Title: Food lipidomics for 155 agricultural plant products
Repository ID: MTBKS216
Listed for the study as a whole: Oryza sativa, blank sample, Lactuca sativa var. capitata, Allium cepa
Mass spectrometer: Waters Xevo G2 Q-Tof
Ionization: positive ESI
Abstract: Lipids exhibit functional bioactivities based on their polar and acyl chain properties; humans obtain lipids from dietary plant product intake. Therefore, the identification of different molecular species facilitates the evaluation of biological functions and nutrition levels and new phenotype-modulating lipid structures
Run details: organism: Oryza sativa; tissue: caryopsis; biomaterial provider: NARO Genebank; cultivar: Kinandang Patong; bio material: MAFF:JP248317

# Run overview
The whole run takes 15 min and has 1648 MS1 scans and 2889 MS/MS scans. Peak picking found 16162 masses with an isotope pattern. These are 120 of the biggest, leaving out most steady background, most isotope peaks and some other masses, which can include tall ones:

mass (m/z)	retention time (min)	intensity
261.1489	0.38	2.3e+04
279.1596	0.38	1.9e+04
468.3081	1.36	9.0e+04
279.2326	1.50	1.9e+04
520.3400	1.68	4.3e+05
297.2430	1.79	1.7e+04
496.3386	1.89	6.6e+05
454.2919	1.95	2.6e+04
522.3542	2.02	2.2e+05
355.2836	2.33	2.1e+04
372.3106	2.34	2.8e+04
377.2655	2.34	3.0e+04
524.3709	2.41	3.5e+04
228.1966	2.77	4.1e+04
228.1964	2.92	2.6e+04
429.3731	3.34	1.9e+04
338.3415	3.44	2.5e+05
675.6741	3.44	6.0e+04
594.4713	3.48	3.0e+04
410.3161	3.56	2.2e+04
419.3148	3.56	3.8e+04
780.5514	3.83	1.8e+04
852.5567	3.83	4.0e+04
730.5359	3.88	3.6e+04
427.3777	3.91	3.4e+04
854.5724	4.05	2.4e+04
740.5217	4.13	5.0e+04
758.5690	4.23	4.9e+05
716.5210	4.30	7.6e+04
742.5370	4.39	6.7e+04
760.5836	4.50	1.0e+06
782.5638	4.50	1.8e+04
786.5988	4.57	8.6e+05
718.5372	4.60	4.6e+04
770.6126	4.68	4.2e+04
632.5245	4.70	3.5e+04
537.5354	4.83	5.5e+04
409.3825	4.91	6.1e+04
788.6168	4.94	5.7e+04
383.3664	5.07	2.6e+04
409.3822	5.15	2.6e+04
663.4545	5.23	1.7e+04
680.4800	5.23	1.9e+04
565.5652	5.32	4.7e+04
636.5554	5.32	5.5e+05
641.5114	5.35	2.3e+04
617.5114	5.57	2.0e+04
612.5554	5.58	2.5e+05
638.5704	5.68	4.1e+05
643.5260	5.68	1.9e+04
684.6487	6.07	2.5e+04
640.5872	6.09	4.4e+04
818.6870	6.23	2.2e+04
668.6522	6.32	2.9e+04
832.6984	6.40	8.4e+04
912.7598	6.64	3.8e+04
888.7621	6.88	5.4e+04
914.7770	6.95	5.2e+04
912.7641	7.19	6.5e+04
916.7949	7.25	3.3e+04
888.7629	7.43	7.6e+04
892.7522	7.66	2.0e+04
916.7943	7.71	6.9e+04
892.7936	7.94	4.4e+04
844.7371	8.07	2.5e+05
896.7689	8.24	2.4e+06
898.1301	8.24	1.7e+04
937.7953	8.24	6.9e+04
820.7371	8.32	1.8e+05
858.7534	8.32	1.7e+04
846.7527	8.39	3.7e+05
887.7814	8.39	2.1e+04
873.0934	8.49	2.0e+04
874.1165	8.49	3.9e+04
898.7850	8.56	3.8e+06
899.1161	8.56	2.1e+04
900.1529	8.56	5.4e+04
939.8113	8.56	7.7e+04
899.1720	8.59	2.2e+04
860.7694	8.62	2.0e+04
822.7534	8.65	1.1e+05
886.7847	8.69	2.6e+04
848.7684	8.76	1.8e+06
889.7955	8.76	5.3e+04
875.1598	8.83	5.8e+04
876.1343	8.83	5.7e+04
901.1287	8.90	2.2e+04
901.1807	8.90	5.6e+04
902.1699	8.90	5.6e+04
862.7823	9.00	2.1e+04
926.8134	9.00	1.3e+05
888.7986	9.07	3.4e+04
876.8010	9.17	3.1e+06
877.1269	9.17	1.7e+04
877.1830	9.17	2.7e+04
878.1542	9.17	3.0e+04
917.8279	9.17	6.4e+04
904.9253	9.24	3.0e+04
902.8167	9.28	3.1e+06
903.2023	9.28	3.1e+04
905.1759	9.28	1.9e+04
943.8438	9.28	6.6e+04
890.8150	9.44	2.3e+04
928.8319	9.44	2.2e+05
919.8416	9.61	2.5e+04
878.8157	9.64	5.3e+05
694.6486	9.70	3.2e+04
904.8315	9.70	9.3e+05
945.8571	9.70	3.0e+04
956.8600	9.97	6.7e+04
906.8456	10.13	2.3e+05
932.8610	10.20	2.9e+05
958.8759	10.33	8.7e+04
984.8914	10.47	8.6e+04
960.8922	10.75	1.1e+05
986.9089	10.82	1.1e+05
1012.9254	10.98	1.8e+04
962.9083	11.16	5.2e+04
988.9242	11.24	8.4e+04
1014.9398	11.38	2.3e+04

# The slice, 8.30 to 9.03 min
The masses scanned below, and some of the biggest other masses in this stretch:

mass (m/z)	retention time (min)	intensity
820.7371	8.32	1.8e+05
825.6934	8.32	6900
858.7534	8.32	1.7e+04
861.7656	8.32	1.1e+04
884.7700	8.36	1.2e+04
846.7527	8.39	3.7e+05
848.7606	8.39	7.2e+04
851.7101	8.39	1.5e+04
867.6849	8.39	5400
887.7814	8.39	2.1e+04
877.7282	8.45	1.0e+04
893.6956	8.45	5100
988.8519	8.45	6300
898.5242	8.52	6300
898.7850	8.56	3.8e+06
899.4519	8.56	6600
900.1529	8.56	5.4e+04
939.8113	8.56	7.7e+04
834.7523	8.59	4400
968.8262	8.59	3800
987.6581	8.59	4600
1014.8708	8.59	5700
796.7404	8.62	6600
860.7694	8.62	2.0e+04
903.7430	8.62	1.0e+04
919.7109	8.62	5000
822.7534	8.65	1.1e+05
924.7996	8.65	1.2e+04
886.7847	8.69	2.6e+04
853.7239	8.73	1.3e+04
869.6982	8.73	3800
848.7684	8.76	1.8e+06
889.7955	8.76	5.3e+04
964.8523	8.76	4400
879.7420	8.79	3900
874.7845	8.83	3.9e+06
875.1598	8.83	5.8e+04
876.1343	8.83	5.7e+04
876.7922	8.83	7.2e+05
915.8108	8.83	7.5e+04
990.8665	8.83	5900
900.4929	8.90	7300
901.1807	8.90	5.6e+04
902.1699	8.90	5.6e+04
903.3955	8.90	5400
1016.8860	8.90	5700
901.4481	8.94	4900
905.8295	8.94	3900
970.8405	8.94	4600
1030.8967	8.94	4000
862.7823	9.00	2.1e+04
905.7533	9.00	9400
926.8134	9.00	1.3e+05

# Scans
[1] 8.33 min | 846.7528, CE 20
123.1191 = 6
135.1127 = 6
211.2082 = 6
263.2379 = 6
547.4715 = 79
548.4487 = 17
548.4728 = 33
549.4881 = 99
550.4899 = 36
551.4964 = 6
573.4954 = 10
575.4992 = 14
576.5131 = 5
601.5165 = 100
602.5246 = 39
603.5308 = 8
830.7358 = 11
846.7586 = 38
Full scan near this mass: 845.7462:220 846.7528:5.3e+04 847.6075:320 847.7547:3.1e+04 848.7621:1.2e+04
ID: Composition C53H100NO6+; not identified further. This scan alone may not settle the call.

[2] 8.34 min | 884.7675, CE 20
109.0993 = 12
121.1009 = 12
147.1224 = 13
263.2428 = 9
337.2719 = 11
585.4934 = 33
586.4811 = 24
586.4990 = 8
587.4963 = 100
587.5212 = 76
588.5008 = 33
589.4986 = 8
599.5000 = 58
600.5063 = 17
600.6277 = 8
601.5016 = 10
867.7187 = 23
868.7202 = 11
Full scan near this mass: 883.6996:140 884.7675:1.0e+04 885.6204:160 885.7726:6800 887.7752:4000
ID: Composition C56H102NO6+; not identified further. This scan alone may not settle the call.

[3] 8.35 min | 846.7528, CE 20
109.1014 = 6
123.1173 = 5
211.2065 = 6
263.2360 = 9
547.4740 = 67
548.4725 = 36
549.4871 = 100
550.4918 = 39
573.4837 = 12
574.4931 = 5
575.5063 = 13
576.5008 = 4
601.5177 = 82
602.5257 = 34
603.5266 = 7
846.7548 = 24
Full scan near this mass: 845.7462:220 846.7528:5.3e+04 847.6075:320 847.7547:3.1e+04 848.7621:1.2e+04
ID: Composition C53H100NO6+; not identified further. This scan alone may not settle the call.

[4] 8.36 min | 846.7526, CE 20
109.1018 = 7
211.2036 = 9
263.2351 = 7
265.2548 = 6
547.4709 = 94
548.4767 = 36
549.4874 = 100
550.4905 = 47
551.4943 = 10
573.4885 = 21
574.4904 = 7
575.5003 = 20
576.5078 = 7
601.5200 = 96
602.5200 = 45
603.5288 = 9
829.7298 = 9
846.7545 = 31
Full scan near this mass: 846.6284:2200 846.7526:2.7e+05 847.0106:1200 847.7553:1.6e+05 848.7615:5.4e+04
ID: Composition C53H100NO6+; not identified further. This scan alone may not settle the call.

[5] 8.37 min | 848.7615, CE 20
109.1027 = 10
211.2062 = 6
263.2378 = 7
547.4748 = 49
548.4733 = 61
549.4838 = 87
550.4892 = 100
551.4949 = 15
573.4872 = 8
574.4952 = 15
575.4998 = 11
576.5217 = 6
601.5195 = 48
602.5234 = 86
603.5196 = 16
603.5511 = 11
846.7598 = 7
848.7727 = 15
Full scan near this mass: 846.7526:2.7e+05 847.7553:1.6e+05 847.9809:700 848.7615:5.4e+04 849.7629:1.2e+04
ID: Composition C53H100NO6+; not identified further. Class: Glycerolipids. What was isolated is the M+2 isotope of that ion.

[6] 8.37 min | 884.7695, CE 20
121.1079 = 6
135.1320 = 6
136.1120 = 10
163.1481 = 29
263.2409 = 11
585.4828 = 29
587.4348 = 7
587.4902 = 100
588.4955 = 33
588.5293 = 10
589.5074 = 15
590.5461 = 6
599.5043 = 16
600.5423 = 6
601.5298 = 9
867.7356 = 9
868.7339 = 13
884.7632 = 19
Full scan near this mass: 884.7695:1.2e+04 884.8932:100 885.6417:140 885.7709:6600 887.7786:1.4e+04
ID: Composition C56H102NO6+; not identified further. This scan alone may not settle the call.

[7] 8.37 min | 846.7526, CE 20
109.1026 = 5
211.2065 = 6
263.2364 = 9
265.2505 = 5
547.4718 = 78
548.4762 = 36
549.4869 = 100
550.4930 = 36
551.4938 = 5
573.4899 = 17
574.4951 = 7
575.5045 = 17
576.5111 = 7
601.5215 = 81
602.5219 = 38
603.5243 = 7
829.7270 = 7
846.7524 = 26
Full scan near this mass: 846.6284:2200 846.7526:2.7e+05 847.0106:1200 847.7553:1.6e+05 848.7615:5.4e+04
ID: Composition C53H100NO6+; not identified further. This scan alone may not settle the call.

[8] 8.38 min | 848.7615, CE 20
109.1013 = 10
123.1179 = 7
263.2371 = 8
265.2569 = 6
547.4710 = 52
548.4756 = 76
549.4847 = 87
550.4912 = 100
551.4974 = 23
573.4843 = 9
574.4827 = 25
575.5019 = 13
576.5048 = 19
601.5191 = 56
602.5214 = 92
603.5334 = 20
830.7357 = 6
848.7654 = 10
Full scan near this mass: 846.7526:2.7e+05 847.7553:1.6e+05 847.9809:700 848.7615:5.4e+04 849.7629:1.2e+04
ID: Composition C53H100NO6+; not identified further. What was isolated is the M+2 isotope of that ion.

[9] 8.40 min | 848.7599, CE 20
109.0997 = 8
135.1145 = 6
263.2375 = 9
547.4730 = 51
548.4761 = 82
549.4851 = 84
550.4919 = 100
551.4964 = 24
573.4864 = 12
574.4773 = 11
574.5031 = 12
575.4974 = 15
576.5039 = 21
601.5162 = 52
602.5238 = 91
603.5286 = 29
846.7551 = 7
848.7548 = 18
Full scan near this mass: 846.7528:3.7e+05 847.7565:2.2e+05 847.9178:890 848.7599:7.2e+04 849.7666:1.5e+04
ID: Composition C53H100NO6+; not identified further. What was isolated is the M+2 isotope of that ion.

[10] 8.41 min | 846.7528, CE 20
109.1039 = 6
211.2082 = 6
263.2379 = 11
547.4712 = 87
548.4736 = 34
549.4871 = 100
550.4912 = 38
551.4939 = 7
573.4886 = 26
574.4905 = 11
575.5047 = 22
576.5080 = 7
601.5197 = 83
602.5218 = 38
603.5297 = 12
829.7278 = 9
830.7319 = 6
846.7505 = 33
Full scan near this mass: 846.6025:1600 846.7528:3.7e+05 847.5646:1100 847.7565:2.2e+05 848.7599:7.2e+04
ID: Composition C53H100NO6+; not identified further.

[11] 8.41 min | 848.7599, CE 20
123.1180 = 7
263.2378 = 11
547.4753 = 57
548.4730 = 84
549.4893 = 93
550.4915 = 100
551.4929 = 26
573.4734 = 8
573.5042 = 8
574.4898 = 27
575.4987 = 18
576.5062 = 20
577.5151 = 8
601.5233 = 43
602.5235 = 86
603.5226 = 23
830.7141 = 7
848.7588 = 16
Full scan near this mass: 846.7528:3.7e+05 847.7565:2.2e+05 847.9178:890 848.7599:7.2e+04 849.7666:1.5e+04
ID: Composition C53H100NO6+; not identified further. Class: Glycerolipids. What was isolated is the M+2 isotope of that ion.

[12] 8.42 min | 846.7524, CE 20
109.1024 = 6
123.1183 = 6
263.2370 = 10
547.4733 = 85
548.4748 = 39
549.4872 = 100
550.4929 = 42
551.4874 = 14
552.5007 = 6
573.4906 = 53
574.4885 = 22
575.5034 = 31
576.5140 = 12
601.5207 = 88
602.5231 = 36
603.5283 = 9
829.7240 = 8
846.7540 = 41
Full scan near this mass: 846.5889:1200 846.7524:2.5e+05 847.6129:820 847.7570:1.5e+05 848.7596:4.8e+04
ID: Composition C53H100NO6+; not identified further.

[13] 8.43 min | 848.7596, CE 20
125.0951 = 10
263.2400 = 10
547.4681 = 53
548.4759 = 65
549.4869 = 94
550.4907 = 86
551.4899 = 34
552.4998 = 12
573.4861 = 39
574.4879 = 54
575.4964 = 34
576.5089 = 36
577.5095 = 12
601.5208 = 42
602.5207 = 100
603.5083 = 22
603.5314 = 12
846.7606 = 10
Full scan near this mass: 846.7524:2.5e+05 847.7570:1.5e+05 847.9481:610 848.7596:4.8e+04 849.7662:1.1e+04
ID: Composition C53H100NO6+; not identified further. What was isolated is the M+2 isotope of that ion.

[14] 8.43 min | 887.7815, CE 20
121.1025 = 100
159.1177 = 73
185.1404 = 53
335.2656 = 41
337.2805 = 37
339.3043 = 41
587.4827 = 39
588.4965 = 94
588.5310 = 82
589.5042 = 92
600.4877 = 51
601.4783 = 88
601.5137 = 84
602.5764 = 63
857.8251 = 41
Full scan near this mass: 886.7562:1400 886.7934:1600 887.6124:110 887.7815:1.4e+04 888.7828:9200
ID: Composition C55H103N2O6+; not identified further. This ion alone may not settle the call.

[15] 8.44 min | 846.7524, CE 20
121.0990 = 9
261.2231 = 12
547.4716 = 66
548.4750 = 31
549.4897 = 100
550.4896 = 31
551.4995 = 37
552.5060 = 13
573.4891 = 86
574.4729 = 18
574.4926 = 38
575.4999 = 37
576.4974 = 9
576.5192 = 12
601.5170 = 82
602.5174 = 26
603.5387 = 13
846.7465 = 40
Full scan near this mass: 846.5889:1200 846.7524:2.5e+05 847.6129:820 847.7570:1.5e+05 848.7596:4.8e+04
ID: Composition C53H100NO6+; not identified further. This scan alone may not settle the call.

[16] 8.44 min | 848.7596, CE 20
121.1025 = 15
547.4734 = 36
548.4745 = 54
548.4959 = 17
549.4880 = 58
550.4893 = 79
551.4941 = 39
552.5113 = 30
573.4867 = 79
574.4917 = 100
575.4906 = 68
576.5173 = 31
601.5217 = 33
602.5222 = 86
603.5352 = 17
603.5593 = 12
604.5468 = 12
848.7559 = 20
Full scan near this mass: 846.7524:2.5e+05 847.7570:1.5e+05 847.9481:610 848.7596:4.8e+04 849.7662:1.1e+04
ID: Composition C53H100NO6+; not identified further. What was isolated is the M+2 isotope of that ion.

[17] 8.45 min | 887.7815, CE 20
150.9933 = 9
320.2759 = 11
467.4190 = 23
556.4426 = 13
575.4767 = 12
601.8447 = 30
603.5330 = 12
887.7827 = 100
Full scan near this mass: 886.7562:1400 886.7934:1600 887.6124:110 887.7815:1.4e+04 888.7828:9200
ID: Composition C55H103N2O6+; not identified further. This ion alone may not settle the call.

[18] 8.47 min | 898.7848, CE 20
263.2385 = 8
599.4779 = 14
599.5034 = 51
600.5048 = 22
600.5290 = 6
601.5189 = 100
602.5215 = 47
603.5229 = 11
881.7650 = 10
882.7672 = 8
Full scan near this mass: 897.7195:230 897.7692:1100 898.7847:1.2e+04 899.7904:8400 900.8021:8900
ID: Composition C57H104NO6+; not identified further. This scan alone may not settle the call.

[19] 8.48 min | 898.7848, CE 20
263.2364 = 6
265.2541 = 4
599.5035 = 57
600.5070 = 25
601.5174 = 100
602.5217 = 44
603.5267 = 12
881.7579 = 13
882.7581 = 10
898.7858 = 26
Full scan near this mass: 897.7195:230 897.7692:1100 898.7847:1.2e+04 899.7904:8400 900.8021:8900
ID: Composition C57H104NO6+; not identified further.

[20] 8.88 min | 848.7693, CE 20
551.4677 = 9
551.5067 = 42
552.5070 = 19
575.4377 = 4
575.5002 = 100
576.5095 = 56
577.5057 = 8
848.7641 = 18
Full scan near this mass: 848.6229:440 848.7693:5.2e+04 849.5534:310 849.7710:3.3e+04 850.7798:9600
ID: Composition C53H102NO6+; not identified further. This scan alone may not settle the call.

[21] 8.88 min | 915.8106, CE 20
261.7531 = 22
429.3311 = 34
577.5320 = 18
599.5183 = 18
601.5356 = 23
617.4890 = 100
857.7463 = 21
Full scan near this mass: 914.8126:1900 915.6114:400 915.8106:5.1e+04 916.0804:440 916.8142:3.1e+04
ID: Composition C57H107N2O6+; not identified further. This ion alone may not settle the call.

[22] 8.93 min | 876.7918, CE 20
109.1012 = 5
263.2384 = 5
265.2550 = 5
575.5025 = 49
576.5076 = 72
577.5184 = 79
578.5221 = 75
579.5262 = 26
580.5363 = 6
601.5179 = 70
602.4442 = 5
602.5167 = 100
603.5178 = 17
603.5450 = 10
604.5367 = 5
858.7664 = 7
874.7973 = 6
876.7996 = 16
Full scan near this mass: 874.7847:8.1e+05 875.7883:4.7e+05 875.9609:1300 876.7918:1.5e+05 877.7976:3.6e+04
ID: Composition C55H104NO6+; not identified further. What was isolated is the M+2 isotope of that ion.

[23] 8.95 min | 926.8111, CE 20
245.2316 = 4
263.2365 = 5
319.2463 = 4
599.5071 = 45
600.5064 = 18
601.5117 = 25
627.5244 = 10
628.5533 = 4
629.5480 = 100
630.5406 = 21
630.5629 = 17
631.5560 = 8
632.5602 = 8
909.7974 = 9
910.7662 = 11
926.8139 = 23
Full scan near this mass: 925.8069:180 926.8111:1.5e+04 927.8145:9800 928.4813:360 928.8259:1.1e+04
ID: Composition C59H108NO6+; not identified further. This scan alone may not settle the call.

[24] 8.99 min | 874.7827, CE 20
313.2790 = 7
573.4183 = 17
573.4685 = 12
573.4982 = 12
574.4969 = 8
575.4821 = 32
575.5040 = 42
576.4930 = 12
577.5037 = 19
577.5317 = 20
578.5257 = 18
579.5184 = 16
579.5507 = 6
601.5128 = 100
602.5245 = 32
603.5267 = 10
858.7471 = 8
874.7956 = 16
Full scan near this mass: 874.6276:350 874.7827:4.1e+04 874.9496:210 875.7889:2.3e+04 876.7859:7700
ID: Composition C55H104NO6+; not identified further.

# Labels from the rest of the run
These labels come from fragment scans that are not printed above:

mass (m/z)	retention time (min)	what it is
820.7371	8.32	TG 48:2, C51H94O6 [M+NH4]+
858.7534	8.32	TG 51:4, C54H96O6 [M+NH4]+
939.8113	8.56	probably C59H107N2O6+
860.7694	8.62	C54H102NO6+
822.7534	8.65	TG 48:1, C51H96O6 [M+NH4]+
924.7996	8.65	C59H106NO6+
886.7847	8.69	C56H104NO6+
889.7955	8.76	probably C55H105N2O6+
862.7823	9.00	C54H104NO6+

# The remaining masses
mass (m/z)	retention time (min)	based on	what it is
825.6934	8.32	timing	probably [M+Na]+ of the molecule that gives 820.7371 (TG 48:2)
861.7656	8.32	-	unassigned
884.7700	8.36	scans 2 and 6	probably C56H102NO6+
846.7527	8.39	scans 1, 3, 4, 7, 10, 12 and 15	probably C53H100NO6+, which with 851.7101 and 867.6849 fits [M+NH4]+ of C53H96O6
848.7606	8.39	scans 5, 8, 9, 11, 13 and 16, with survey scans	probably an isotope peak of 846.7527
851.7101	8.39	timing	probably [M+Na]+ of the molecule that gives 846.7527 (C53H96O6)
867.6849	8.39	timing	probably [M+K]+ of the molecule that gives 846.7527 (C53H96O6)
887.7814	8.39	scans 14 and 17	probably C55H103N2O6+
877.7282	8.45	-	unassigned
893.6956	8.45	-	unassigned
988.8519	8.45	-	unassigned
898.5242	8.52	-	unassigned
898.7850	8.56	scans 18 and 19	probably C57H104NO6+
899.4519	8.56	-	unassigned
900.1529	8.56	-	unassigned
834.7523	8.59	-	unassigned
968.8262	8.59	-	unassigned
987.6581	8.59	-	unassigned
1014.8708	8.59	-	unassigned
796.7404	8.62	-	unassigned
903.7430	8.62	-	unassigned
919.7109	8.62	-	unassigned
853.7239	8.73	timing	probably [M+Na]+ of the molecule that gives 848.7684 (C53H98O6)
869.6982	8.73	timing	probably [M+K]+ of the molecule that gives 848.7684 (C53H98O6)
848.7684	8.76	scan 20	probably C53H102NO6+, which with 853.7239 and 869.6982 fits [M+NH4]+ of C53H98O6
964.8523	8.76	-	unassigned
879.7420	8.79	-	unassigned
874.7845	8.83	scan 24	probably C55H104NO6+
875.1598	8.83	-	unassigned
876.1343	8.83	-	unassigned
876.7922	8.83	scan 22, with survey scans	probably an isotope peak of 874.7845
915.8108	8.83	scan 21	probably C57H107N2O6+
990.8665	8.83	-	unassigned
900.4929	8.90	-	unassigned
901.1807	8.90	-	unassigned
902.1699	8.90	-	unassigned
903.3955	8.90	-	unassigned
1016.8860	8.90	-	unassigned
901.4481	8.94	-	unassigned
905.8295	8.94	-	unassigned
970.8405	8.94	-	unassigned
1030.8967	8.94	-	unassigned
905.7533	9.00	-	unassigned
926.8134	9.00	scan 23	probably C59H108NO6+

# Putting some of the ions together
- At 8.32 min, 2 masses probably come from one molecule, TG 48:2 (C51H94O6): 820.7371 [M+NH4]+ and 825.6934 [M+Na]+.
- At 8.39 min, 3 masses probably come from one molecule, C53H96O6: 846.7527 [M+NH4]+, 851.7101 [M+Na]+ and 867.6849 [M+K]+.
- At 8.76 min, 3 masses probably come from one molecule, C53H98O6: 848.7684 [M+NH4]+, 853.7239 [M+Na]+ and 869.6982 [M+K]+.